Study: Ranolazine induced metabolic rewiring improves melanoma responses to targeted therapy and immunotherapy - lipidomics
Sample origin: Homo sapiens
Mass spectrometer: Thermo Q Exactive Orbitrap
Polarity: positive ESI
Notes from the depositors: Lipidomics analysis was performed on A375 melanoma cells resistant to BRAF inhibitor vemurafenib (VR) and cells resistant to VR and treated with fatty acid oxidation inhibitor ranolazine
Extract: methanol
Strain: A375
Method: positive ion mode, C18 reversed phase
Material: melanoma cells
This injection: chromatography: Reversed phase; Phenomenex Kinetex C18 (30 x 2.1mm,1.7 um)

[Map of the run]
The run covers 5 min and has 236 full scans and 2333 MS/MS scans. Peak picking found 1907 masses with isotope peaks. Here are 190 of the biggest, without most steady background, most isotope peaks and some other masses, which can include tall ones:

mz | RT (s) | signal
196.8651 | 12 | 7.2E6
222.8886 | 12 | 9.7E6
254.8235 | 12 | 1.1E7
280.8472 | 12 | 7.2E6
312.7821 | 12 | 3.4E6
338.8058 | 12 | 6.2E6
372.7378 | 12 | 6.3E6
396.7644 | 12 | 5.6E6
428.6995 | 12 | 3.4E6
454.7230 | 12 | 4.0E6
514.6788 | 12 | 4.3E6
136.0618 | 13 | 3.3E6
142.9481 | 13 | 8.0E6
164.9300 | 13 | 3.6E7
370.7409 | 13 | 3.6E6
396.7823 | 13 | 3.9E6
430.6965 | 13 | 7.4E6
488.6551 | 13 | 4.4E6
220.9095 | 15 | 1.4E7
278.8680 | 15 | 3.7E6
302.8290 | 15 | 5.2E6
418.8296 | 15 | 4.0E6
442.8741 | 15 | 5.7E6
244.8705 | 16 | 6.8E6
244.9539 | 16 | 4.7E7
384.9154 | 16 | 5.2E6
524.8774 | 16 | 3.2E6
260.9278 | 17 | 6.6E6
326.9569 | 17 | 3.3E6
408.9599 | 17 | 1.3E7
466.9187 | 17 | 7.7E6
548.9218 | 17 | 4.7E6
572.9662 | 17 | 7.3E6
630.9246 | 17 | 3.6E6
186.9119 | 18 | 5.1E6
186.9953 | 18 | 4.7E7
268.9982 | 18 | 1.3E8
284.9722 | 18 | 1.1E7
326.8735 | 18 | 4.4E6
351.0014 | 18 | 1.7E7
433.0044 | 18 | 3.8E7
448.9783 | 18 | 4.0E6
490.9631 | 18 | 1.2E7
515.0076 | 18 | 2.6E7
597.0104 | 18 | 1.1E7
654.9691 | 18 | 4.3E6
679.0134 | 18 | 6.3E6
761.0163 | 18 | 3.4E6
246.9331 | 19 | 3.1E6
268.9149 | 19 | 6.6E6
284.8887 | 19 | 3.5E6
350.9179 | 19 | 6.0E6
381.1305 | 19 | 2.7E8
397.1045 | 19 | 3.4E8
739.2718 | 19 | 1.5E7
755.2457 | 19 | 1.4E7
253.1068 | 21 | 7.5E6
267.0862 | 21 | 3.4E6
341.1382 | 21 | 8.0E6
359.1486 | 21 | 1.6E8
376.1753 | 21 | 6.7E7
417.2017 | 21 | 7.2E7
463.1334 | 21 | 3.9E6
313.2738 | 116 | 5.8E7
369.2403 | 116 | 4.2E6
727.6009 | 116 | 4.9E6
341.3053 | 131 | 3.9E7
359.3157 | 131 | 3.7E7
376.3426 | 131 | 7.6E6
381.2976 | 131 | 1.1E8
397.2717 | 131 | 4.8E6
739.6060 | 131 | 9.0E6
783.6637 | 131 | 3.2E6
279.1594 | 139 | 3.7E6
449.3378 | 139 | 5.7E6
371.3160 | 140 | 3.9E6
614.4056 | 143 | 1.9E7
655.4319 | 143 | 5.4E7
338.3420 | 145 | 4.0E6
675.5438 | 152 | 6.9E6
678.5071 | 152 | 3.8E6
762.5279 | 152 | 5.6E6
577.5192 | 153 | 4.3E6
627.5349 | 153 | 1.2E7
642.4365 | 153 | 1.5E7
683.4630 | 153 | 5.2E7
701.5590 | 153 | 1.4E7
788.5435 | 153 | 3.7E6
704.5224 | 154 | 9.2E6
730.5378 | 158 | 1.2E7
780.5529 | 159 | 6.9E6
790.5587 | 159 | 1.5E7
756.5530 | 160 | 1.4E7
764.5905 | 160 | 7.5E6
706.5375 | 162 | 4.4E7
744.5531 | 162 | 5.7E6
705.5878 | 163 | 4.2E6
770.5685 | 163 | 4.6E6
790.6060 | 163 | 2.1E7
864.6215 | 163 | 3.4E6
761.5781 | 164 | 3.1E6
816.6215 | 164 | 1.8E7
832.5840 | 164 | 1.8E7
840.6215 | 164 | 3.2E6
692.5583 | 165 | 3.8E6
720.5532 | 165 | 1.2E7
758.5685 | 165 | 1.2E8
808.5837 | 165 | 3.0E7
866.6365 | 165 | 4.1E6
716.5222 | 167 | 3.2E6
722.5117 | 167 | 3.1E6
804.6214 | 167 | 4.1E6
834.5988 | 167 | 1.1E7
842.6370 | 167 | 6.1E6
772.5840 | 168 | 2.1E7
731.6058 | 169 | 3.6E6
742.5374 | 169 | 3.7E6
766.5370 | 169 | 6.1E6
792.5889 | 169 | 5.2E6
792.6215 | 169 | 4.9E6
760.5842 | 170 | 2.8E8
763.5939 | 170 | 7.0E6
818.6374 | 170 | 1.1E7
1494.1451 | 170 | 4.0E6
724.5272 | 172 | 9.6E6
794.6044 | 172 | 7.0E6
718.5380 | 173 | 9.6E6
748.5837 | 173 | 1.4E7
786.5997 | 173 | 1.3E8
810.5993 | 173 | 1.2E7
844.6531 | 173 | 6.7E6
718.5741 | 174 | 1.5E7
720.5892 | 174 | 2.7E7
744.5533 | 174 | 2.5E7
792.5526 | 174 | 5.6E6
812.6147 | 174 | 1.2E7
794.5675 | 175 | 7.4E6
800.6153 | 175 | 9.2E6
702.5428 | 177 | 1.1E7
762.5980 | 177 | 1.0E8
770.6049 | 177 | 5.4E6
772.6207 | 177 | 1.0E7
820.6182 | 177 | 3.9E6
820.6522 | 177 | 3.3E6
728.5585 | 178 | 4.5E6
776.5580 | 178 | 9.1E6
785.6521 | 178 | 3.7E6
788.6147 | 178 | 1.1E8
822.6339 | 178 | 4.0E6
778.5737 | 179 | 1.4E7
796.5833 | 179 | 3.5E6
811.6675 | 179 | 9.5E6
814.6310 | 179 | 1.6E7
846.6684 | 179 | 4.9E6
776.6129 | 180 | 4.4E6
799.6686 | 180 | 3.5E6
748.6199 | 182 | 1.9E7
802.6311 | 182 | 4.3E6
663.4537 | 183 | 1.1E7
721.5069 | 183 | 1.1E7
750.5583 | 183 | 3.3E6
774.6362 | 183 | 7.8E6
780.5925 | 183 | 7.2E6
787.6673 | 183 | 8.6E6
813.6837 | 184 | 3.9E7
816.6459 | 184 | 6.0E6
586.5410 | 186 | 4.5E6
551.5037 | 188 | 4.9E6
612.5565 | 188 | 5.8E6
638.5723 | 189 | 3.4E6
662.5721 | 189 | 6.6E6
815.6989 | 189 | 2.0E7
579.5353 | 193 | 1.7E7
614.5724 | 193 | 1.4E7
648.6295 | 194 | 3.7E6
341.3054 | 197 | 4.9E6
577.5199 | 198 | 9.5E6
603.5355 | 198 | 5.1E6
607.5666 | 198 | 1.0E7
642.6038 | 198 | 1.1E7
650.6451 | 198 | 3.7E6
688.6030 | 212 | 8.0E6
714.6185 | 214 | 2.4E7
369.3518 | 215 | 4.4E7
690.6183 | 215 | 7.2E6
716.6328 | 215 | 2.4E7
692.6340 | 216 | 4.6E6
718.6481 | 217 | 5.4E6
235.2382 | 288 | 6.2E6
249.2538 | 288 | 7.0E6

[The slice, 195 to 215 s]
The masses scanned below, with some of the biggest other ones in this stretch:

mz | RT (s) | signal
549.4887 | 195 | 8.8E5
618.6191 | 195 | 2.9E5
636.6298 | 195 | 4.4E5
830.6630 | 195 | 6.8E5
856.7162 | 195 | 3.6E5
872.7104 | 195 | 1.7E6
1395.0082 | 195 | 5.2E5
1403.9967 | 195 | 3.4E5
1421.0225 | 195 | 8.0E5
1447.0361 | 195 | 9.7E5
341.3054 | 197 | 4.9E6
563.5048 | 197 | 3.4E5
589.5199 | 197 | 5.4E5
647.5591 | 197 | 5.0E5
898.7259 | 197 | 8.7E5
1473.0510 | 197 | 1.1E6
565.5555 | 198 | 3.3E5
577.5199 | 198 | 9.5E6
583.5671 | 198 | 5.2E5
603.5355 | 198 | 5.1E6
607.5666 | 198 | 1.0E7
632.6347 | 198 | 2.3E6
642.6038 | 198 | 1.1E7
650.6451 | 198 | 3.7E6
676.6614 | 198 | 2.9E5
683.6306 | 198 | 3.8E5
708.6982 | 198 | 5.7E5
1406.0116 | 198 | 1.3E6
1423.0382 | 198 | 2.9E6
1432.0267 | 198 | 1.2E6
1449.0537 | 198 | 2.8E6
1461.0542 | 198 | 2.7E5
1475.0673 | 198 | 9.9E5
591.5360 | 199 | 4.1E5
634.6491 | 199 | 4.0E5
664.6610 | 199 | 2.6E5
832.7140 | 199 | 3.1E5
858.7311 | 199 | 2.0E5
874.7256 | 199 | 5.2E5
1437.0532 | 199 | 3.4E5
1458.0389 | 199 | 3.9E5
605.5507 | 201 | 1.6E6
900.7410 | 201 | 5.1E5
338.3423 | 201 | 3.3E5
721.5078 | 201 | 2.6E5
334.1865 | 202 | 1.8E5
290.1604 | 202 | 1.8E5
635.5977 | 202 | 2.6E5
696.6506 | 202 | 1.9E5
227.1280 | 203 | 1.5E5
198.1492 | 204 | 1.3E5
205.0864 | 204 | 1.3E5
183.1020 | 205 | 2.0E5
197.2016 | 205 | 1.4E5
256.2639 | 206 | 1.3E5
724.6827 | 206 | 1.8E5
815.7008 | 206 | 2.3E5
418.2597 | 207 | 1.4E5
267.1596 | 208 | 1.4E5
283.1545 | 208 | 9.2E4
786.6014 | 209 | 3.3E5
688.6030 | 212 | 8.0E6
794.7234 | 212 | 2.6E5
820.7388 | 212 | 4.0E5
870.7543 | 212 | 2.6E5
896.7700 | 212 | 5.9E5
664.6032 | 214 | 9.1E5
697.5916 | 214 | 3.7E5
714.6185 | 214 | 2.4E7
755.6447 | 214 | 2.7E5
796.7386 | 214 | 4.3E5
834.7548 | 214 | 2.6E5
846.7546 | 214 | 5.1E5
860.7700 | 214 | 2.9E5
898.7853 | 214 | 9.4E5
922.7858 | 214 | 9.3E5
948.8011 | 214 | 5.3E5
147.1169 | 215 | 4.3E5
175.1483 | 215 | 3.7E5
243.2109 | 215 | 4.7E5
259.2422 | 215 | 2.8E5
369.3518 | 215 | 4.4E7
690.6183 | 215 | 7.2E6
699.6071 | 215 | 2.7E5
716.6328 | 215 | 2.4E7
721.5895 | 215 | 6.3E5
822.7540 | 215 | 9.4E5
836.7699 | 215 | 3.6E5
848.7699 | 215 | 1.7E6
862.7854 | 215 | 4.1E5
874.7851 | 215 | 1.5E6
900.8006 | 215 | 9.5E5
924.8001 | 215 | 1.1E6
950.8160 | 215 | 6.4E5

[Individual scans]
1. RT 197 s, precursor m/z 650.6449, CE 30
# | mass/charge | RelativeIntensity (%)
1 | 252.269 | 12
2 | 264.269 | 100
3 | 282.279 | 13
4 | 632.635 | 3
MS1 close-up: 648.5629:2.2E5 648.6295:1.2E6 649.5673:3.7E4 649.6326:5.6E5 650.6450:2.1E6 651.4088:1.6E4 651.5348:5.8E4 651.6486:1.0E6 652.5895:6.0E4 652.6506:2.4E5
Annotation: The fragments point to ceramide: Cer 18:1;O2/24:0, C42H83NO3, [M+H]+.

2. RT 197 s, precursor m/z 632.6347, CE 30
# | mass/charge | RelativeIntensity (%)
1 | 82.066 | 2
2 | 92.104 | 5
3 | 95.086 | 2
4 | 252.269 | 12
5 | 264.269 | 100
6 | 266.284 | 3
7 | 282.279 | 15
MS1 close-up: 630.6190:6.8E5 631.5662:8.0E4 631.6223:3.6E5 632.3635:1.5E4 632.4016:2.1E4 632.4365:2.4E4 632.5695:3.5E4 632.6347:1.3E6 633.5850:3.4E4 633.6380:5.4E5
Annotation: Elutes with scan 1, and together they fit one molecule, C42H83NO3, as [M+H]+ there and [M+H-H2O]+ here. Lipid: Cer 18:1;O2/24:0 (C42H83NO3, [M+H-H2O]+).

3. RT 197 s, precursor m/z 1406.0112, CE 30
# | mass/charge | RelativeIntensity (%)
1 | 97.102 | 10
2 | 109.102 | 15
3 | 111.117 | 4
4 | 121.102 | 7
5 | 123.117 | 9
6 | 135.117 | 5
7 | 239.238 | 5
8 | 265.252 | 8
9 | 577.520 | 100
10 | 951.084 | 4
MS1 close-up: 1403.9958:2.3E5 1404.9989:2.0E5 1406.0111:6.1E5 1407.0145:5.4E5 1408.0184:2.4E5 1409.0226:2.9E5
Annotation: Ion formula C77H147O17P2+; adduct and structure open. Some main peaks are unassigned, so the spectrum may be mixed.

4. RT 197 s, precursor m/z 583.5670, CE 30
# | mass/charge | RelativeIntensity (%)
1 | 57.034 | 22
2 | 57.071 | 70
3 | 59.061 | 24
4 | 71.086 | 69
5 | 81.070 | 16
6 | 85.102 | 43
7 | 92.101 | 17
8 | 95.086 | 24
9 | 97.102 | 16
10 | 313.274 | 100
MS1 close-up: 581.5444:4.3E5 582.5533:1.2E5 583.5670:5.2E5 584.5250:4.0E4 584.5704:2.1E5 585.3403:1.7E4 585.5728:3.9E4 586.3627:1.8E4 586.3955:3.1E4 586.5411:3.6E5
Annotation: Ion formula C37H75O4+; adduct and structure open. (p = 1.00). Likely class: Glycerolipids.
Fragment ions:
- 97.102: C7H13+
- 95.086: C7H11+
- 85.102: C6H13+
- 81.070: C6H9+
- 71.086: C5H11+
- 57.071: C4H9+
- 57.034: C3H5O+

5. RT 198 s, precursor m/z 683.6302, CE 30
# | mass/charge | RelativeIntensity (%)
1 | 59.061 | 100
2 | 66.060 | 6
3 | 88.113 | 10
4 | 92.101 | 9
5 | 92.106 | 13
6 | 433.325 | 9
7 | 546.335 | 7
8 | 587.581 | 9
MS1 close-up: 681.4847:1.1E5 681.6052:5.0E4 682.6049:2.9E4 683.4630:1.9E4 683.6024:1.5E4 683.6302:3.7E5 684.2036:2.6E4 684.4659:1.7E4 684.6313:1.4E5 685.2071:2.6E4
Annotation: Tentative composition C41H83N2O5+. Another ion of the same compound would help confirm this. (p = 0.78).
Fragment ions:
- 587.581: C40H75O2+
- 88.113: C5H14N+
- 59.061: C2H7N2+

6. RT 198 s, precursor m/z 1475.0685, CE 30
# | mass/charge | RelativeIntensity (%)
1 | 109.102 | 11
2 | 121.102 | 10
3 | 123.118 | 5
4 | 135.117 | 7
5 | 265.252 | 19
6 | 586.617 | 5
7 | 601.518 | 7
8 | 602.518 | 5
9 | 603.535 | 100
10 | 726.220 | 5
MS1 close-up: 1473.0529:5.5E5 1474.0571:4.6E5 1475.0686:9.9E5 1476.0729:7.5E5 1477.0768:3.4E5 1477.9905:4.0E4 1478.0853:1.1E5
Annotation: Ion formula C81H154NO17P2+; adduct and structure open. Some main peaks are unassigned, so the spectrum may be mixed.

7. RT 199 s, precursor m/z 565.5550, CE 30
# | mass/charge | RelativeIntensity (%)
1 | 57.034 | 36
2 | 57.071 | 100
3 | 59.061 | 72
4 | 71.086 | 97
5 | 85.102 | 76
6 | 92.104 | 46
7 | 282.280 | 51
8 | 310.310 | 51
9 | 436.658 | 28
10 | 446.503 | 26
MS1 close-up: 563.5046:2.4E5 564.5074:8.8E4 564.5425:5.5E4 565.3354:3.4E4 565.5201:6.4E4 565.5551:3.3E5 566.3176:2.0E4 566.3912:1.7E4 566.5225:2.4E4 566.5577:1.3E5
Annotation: Tentative composition C37H73O3+. Another ion of the same compound would help confirm this. (p = 0.76).
Fragment ions:
- 85.102: C6H13+
- 71.086: C5H11+
- 57.071: C4H9+
- 57.034: C3H5O+

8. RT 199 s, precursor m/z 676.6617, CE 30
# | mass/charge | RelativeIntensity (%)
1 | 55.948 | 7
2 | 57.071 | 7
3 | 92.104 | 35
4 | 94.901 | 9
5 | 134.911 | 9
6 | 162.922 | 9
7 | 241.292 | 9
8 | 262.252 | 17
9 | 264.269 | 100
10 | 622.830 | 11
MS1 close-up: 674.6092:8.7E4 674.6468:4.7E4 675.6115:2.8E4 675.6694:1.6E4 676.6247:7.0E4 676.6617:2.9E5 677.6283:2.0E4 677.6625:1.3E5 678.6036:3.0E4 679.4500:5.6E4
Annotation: Tentative composition C44H86NO3+.

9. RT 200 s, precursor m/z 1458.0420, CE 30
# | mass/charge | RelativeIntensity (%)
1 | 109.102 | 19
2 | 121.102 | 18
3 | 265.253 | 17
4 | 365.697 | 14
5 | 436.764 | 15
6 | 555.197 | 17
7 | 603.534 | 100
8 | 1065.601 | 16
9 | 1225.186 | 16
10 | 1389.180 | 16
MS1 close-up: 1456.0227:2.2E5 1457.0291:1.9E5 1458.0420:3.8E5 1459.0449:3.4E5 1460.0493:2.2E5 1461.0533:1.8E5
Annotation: Tentative composition C81H151O17P2+. Some main peaks are unassigned, so the spectrum may be mixed.

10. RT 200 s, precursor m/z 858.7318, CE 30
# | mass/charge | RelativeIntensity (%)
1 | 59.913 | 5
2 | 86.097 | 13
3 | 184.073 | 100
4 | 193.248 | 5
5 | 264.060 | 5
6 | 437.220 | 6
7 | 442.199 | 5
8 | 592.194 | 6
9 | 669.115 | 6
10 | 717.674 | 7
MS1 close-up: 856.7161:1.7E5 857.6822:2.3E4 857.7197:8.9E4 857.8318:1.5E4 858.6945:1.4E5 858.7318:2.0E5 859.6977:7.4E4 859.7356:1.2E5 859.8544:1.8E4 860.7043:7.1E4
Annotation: Level 3: PC O-42:1 | C50H100NO7P | [M+H]+.
Fragment ions:
- 184.073: C5H15NO4P+
- 86.097: C5H12N+

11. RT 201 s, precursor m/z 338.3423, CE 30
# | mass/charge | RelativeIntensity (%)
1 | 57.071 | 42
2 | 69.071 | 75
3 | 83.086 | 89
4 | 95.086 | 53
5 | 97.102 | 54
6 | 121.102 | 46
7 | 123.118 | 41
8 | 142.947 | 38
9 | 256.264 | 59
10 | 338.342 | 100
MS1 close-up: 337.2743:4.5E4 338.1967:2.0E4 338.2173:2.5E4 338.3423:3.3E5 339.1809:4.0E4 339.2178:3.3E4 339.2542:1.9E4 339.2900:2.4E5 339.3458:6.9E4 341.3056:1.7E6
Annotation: Ion C22H44NO+, likely [M+H]+ of C22H43NO; structure open. (p = 0.89). Likely class: Fatty Acyls.
Fragment ions:
- 338.342: precursor
- 256.264: C16H34NO+ (C6H10 lost)
- 123.118: C9H15+
- 121.102: C9H13+
- 97.102: C7H13+
- 95.086: C7H11+
- 83.086: C6H11+
- 69.071: C5H9+
- 57.071: C4H9+

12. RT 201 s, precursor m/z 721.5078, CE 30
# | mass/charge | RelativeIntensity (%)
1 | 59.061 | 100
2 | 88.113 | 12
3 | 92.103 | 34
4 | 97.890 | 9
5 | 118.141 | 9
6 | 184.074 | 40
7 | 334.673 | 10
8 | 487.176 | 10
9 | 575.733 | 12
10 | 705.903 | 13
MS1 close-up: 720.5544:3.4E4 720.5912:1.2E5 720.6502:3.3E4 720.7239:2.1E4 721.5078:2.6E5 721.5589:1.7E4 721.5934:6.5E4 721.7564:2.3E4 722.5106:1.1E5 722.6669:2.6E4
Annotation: Low-mass fragments fit 88.113 C5H14N+, 59.061 C2H7N2+.

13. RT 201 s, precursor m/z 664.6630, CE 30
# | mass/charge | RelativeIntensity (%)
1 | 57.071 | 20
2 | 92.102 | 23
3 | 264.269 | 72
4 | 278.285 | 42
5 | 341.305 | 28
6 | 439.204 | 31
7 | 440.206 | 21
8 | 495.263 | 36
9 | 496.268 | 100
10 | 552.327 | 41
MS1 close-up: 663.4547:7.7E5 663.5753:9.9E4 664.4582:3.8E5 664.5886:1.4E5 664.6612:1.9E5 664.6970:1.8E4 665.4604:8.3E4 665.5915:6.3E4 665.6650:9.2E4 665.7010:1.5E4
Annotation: Ion formula C43H86NO3+; adduct and structure open. This scan alone may not settle the call. Some main peaks are unassigned, so the spectrum may be mixed. The spectrum may be mixed.

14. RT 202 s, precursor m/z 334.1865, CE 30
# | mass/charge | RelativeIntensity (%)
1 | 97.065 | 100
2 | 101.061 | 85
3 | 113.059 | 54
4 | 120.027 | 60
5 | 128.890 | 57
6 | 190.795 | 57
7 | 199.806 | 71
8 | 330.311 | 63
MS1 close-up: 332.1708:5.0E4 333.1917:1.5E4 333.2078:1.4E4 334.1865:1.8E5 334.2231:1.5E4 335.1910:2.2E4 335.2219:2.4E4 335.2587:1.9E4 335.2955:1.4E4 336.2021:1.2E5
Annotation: Tentative composition C15H28NO7+. This scan alone may not settle the call. Some main peaks are unassigned, so the spectrum may be mixed.

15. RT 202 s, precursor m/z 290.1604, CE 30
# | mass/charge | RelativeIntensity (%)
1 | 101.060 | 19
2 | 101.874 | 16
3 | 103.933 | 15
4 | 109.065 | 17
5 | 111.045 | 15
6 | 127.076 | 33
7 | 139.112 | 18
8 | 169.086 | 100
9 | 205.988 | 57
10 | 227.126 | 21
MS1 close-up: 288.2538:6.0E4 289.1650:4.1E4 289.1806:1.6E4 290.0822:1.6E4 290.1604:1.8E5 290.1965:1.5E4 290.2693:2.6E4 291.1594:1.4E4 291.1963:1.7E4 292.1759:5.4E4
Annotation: Tentative composition C13H24NO6+. The call may need more than this one scan. (p = 0.77).
Fragment ions:
- 169.086: C9H13O3+
- 139.112: C9H15O+
- 127.076: C7H11O2+
- 111.045: C6H7O2+
- 109.065: C7H9O+
- 101.060: C5H9O2+

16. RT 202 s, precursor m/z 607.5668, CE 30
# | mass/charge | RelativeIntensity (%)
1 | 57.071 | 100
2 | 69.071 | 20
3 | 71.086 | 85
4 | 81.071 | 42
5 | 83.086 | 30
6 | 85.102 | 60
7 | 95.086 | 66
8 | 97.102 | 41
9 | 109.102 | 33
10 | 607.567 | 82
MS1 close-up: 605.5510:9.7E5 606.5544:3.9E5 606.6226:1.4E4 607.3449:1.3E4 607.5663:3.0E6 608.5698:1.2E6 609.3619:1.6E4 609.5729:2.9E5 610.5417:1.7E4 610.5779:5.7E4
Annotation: Ion C39H75O4+, likely [M+H-H2O]+ of C39H76O5; structure open. (p = 0.88). Likely class: Glycerolipids.
Fragment ions:
- 607.567: precursor
- 109.102: C8H13+
- 97.102: C7H13+
- 95.086: C7H11+
- 85.102: C6H13+
- 83.086: C6H11+
- 81.071: C6H9+
- 71.086: C5H11+
- 69.071: C5H9+
- 57.071: C4H9+

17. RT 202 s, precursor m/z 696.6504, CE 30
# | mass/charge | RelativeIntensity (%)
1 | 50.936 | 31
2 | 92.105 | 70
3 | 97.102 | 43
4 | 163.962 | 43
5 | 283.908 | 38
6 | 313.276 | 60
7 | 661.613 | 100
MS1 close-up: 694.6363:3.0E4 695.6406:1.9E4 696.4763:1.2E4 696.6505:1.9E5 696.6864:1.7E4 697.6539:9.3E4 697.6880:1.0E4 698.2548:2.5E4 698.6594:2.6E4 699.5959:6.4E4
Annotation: Tentative composition C43H86NO5+.

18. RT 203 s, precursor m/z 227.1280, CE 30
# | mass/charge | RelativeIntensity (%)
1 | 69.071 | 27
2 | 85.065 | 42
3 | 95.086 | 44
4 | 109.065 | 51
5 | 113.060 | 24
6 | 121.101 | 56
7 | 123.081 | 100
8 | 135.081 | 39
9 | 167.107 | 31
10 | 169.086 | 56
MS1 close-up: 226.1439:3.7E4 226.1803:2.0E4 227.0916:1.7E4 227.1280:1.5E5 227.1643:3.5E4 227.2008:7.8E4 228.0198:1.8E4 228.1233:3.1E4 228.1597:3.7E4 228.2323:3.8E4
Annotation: Ion C12H19O4+, likely [M+H]+ of C12H18O4; structure open. (p = 0.83) The spectrum may be mixed.
Fragment ions:
- 169.086: C9H13O3+ (C3H6O lost)
- 167.107: C10H15O2+ (C2H4O2 lost)
- 135.081: C9H11O+ (C3H8O3 lost)
- 123.081: C8H11O+
- 121.101: C9H13+
- 113.060: C6H9O2+
- 109.065: C7H9O+
- 95.086: C7H11+
- 85.065: C5H9O+
- 69.071: C5H9+
Candidates for C12H18O4 [M+H]+, with the chance of each:
- 15% bis(prop-2-enyl) hexanedioate, C=CCOC(=O)CCCCC(=O)OCC=C
- 85% other

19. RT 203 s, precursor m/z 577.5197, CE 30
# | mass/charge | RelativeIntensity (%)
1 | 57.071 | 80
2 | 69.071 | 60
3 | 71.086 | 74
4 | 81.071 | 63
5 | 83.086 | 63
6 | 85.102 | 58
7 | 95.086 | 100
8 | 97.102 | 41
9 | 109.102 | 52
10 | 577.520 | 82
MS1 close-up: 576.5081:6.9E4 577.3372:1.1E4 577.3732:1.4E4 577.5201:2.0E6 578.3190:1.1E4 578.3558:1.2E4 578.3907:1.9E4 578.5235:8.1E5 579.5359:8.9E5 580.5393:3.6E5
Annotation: Ion formula C37H69O4+; adduct and structure open. (p = 1.00). Likely class: Glycerolipids.
Fragment ions:
- 577.520: precursor
- 109.102: C8H13+
- 97.102: C7H13+
- 95.086: C7H11+
- 85.102: C6H13+
- 83.086: C6H11+
- 81.071: C6H9+
- 71.086: C5H11+
- 69.071: C5H9+
- 57.071: C4H9+

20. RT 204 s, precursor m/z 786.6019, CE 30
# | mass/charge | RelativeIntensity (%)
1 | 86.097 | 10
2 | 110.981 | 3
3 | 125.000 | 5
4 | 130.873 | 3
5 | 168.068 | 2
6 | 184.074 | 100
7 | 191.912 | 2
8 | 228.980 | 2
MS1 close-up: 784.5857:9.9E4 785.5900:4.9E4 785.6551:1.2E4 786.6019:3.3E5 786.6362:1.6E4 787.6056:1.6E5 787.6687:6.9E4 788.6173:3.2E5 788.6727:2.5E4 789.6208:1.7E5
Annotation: Fragments are those of a phosphatidylcholine. Mass fits PC 36:2, C44H84NO8P, as [M+H]+.
Fragment ions:
- 184.074: C5H15NO4P+
- 125.000: C2H6O4P+
- 86.097: C5H12N+

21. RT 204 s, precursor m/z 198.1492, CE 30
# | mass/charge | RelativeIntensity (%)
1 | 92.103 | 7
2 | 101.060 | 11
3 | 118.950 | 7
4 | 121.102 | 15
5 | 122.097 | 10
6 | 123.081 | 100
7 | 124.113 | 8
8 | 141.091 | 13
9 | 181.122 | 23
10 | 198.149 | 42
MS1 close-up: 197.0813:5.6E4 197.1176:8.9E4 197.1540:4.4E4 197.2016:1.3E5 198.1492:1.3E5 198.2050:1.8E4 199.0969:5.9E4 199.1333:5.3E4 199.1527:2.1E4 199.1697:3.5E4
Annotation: Ion formula C11H20NO2+; adduct and structure open. (p = 1.00).
Fragment ions:
- 198.149: precursor
- 141.091: C8H13O2+ (C3H7N lost)
- 124.113: C8H14N+ (C3H6O2 lost)
- 123.081: C8H11O+ (C3H9NO lost)
- 122.097: C8H12N+ (C3H8O2 lost)
- 121.102: C9H13+ (C2H7NO2 lost)
- 101.060: C5H9O2+ (C6H11N lost)

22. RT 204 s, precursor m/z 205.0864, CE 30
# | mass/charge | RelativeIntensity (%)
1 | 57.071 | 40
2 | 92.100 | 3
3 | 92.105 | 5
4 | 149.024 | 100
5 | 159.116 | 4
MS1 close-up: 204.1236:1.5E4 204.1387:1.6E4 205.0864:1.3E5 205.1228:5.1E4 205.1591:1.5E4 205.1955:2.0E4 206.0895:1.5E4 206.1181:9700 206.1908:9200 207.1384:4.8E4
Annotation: Ion formula C12H13O3+; adduct and structure open. (p = 0.92). Likely class: Benzene and substituted derivatives.
Fragment ions:
- 149.024: C8H5O3+ (C4H8 lost)
- 57.071: C4H9+

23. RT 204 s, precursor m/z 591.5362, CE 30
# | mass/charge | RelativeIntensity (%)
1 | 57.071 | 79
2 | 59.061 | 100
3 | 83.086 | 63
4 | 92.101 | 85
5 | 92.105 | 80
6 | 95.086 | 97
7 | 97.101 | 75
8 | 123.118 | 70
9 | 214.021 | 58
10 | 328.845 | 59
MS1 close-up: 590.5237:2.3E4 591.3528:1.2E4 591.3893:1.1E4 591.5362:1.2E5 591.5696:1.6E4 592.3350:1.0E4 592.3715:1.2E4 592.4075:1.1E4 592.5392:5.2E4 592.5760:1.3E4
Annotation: Ion formula C38H71O4+; adduct and structure open. This scan alone may not settle the call. Some main peaks are unassigned, so the spectrum may be mixed.

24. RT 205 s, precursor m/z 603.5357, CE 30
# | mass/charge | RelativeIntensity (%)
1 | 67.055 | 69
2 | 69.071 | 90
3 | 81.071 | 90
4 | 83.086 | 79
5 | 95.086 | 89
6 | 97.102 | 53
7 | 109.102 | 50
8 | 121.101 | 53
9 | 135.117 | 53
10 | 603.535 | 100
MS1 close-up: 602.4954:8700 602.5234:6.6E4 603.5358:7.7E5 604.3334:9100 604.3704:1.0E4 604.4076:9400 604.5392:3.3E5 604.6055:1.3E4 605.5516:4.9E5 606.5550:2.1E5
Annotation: Ion C39H71O4+, likely [M+H-H2O]+ of C39H72O5; structure open. (p = 0.94). Likely class: Glycerolipids.
Fragment ions:
- 603.535: precursor
- 135.117: C10H15+
- 121.101: C9H13+
- 109.102: C8H13+
- 97.102: C7H13+
- 95.086: C7H11+
- 83.086: C6H11+
- 81.071: C6H9+
- 69.071: C5H9+
- 67.055: C5H7+

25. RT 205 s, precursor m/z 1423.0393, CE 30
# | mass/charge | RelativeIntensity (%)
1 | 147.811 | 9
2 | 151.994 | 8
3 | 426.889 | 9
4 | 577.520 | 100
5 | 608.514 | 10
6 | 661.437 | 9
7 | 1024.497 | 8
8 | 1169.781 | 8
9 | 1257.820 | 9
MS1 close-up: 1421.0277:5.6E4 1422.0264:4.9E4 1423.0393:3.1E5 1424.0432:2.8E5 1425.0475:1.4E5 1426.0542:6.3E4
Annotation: Tentative composition C77H150NO17P2+. Some main peaks are unassigned, so the spectrum may be mixed.

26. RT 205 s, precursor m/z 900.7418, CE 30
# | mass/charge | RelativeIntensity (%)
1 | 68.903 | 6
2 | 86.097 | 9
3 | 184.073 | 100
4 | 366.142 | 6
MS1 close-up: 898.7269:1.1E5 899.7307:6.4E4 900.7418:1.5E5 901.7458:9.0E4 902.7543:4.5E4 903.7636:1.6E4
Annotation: Ion C52H103NO8P+, likely [M+H]+ of C52H102NO8P; structure open. (p = 0.88). Likely class: Glycerophospholipids.
Fragment ions:
- 184.073: C5H15NO4P+
- 86.097: C5H12N+

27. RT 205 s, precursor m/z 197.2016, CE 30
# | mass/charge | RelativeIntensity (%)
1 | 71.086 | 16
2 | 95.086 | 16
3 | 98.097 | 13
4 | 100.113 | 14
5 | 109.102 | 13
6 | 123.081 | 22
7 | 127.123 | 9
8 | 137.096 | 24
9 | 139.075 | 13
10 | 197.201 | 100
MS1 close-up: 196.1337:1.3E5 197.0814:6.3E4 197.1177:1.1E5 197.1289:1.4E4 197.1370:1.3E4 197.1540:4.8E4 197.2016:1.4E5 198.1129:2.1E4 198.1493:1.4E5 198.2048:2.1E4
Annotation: Tentative composition C12H25N2+. The call may need more than this one scan. The spectrum may be mixed.

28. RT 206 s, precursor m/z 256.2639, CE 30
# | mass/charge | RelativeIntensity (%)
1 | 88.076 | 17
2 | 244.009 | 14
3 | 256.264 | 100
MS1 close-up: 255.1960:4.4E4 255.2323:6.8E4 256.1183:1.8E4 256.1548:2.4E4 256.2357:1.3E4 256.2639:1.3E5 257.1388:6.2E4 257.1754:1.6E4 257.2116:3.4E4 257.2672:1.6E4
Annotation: Ion formula C16H34NO+; adduct and structure open. This scan alone may not settle the call. (p = 0.90).
Fragment ions:
- 256.264: precursor
- 88.076: C4H10NO+
Candidates for C16H33NO [M+H]+, with the chance of each:
- 24% Palmitamide, CCCCCCCCCCCCCCCC(N)=O
- 76% other

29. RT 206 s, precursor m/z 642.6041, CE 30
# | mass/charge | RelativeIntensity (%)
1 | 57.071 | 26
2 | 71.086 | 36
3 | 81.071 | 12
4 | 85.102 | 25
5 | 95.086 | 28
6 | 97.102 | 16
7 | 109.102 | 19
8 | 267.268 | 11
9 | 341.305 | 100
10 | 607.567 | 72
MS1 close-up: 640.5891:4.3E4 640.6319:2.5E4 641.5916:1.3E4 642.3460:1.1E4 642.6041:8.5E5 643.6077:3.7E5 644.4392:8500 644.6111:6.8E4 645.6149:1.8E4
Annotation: Comes out with scan 16, and together they fit one molecule, C39H76O5, as [M+H-H2O]+ there and [M+NH4]+ here. DG 18:0_18:0, C39H76O5, [M+NH4]+; diacylglycerol by its class-specific fragments. Branching and the place of the chain on the backbone are not determined.
Fragment ions:
- 109.102: C8H13+
- 97.102: C7H13+
- 95.086: C7H11+
- 85.102: C6H13+
- 81.071: C6H9+
- 71.086: C5H11+
- 57.071: C4H9+

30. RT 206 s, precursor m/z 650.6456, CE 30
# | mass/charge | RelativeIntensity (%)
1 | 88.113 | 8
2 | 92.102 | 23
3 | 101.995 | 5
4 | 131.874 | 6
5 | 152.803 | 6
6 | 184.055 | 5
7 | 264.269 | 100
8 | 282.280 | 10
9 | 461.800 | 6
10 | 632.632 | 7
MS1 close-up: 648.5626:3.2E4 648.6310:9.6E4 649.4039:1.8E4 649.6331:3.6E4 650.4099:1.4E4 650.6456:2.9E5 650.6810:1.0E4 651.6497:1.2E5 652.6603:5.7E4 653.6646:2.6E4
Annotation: ceramide; Cer 18:1;O2/24:0; C42H83NO3; [M+H]+.
Fragment ions:
- 282.280: C18H36NO+
- 88.113: C5H14N+

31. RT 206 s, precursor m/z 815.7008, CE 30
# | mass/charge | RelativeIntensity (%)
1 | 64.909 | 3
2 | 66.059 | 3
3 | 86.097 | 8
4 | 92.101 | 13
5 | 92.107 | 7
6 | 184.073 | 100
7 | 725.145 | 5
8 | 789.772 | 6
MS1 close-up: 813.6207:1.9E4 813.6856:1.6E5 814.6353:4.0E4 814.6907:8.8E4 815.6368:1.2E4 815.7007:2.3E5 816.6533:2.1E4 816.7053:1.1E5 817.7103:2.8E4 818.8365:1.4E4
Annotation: Lipid: SM 42:1;O2 (C47H95N2O6P, [M+H]+).
Fragment ions:
- 184.073: C5H15NO4P+
- 86.097: C5H12N+

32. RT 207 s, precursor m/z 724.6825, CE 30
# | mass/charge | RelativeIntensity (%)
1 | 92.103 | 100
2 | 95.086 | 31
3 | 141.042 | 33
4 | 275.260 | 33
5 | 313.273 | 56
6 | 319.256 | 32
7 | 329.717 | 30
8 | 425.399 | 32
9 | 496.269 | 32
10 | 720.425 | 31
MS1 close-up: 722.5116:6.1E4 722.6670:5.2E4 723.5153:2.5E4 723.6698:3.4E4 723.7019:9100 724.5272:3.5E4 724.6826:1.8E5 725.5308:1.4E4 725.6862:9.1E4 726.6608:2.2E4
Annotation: Tentative composition C45H90NO5+. Some main peaks are unassigned, so the spectrum may be mixed.

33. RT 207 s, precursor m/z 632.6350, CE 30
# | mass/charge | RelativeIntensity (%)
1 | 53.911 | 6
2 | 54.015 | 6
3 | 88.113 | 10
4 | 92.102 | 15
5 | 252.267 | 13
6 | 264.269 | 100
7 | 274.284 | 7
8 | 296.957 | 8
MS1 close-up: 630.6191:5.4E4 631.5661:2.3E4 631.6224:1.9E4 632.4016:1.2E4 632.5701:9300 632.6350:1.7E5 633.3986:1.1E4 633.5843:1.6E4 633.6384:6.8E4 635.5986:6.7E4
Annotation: Comes out with scan 1, and the two masses fit one molecule, C42H83NO3, as [M+H]+ there and [M+H-H2O]+ here. Cer 18:1;O2/24:0, C42H83NO3, [M+H-H2O]+; ceramide by its class-specific fragments.
Fragment ions:
- 88.113: C5H14N+

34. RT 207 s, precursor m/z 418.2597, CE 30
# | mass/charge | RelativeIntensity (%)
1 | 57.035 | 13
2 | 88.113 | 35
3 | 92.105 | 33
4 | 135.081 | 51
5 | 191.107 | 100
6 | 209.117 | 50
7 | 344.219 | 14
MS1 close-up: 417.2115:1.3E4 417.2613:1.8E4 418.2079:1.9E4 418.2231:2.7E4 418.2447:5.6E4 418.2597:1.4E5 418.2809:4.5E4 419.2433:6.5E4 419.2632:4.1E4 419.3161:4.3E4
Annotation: Ion formula C24H36NO5+; adduct and structure open. (p = 1.00). Likely class: Benzene and substituted derivatives.
Fragment ions:
- 191.107: C12H15O2+
- 135.081: C9H11O+
- 57.035: C3H5O+

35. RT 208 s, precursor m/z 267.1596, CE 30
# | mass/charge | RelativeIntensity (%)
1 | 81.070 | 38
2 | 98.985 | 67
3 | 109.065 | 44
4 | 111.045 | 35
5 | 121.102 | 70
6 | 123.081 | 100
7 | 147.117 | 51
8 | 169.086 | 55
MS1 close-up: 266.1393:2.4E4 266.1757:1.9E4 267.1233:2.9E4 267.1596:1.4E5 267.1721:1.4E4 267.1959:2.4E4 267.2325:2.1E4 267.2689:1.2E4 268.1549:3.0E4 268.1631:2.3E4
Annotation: Ion formula C15H23O4+; adduct and structure open. (p = 1.00).
Fragment ions:
- 147.117: C11H15+
- 123.081: C8H11O+
- 121.102: C9H13+
- 111.045: C6H7O2+
- 109.065: C7H9O+
- 81.070: C6H9+

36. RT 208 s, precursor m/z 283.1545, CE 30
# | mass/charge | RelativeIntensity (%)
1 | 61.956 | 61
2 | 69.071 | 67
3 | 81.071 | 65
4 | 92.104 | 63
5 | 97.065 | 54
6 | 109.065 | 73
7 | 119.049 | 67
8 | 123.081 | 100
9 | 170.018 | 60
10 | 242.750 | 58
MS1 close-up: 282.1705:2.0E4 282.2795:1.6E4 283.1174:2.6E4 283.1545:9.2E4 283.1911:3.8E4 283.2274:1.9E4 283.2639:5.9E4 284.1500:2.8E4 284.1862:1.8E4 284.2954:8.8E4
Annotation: Tentative composition C15H23O5+. This scan alone may not settle the call. The spectrum may be mixed.

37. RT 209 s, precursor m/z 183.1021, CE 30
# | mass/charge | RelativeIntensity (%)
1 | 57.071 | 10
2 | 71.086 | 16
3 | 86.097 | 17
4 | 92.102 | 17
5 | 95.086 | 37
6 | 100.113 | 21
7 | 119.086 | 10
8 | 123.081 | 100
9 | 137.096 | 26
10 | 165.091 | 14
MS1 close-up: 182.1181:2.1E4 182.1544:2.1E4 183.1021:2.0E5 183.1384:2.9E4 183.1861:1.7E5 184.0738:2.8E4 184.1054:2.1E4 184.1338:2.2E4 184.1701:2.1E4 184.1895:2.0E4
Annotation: Precursor loses C2H4O2 to 123.081. Low-mass fragments fit 119.086 C9H11+, 95.086 C7H11+, 71.086 C5H11+, 57.071 C4H9+. The spectrum may be mixed.

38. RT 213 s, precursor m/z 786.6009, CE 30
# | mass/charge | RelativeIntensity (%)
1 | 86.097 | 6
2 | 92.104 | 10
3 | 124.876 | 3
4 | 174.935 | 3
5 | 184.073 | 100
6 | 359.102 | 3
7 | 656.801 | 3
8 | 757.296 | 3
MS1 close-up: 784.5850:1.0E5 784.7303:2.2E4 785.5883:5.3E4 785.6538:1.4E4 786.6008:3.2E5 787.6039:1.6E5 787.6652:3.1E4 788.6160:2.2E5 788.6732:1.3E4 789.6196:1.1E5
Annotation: Lipid: PC 36:2 (C44H84NO8P, [M+H]+).
Fragment ions:
- 184.073: C5H15NO4P+
- 86.097: C5H12N+

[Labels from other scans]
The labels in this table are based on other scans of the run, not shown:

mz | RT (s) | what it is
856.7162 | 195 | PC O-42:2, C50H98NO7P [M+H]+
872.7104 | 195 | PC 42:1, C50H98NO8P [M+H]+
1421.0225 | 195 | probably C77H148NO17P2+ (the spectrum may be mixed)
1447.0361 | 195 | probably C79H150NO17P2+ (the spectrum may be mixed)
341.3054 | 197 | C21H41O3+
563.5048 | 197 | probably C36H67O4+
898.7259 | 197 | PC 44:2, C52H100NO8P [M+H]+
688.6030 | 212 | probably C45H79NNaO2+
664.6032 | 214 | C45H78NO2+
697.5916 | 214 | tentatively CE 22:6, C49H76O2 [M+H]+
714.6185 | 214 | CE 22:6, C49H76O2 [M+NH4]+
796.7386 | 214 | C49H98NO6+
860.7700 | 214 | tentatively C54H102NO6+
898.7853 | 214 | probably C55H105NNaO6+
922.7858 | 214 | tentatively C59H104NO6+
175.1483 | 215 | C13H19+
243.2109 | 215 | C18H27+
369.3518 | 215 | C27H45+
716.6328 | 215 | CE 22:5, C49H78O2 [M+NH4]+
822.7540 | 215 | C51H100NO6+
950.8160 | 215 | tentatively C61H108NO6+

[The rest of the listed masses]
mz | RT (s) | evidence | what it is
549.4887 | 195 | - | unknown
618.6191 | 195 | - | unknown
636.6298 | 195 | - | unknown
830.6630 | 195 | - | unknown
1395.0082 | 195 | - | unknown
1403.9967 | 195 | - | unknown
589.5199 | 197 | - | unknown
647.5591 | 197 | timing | probably [M+Na]+ of the molecule that gives 642.6038 (DG 18:0_18:0)
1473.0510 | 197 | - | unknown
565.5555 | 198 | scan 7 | tentatively C37H73O3+
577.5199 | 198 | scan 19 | C37H69O4+
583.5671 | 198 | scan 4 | C37H75O4+
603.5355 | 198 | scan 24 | probably C39H72O5 [M+H-H2O]+
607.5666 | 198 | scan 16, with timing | probably [M+H-H2O]+ of the molecule that gives 642.6038 (DG 18:0_18:0)
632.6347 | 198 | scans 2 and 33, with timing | probably [M+H-H2O]+ of the molecule that gives 650.6451 (Cer 18:1;O2/24:0)
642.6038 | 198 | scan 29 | DG 18:0_18:0, C39H76O5 [M+NH4]+
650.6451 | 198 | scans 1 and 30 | Cer 18:1;O2/24:0, C42H83NO3 [M+H]+
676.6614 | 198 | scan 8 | tentatively C44H86NO3+
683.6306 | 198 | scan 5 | tentatively C41H83N2O5+
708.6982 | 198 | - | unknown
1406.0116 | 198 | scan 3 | probably C77H147O17P2+ (the spectrum may be mixed)
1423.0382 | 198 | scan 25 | tentatively C77H150NO17P2+ (the spectrum may be mixed)
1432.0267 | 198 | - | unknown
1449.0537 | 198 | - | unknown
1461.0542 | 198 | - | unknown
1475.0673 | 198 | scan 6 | probably C81H154NO17P2+ (the spectrum may be mixed)
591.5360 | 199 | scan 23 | probably C38H71O4+ (the spectrum may be mixed)
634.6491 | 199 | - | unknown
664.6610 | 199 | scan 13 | probably C43H86NO3+ (the spectrum may be mixed)
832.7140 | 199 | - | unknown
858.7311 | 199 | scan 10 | PC O-42:1, C50H100NO7P [M+H]+
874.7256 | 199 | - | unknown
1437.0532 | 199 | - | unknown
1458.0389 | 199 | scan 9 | tentatively C81H151O17P2+ (the spectrum may be mixed)
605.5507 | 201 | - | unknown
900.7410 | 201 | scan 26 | probably C52H102NO8P [M+H]+
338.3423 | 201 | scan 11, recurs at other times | probably C22H43NO [M+H]+ (perhaps background, or a peak's tail)
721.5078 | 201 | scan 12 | unknown
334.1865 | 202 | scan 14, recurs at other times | tentatively C15H28NO7+ (the spectrum may be mixed) (perhaps background, or a peak's tail)
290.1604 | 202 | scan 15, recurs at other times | tentatively C13H24NO6+ (perhaps background, or a peak's tail)
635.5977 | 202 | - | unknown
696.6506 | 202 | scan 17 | tentatively C43H86NO5+
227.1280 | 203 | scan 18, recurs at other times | probably C12H18O4 [M+H]+ (the spectrum may be mixed) (perhaps background, or a peak's tail)
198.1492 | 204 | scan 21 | C11H20NO2+
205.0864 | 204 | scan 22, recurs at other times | C12H13O3+ (perhaps background, or a peak's tail)
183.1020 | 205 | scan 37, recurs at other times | unknown (perhaps background, or a peak's tail)
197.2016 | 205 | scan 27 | tentatively C12H25N2+ (the spectrum may be mixed)
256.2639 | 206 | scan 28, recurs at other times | probably C16H34NO+ (perhaps background, or a peak's tail)
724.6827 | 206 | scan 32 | tentatively C45H90NO5+ (the spectrum may be mixed)
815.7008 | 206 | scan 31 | SM 42:1;O2, C47H95N2O6P [M+H]+
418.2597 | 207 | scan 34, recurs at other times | C24H36NO5+ (perhaps background, or a peak's tail)
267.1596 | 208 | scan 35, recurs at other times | C15H23O4+ (perhaps background, or a peak's tail)
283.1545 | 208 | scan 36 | tentatively C15H23O5+ (the spectrum may be mixed)
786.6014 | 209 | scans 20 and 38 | PC 36:2, C44H84NO8P [M+H]+
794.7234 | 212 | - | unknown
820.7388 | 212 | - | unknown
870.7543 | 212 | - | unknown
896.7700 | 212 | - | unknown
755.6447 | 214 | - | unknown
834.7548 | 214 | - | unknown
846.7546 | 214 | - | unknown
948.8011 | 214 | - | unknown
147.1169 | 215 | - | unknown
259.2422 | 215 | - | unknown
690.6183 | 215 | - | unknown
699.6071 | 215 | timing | probably [M+H]+ of the molecule that gives 716.6328 (CE 22:5)
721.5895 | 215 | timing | probably [M+Na]+ of the molecule that gives 716.6328 (CE 22:5)
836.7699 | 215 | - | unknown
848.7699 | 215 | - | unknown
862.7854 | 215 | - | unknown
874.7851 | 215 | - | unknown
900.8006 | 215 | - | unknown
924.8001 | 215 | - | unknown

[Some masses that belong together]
- At 198 s, 3 masses probably come from one molecule, DG 18:0_18:0 (C39H76O5): 642.6038 [M+NH4]+, 647.5591 [M+Na]+ and 607.5666 [M+H-H2O]+.
- At 198 s, 2 masses probably come from one molecule, Cer 18:1;O2/24:0 (C42H83NO3): 650.6451 [M+H]+ and 632.6347 [M+H-H2O]+.
- At 215 s, 3 masses probably come from one molecule, CE 22:5 (C49H78O2): 716.6328 [M+NH4]+, 699.6071 [M+H]+ and 721.5895 [M+Na]+.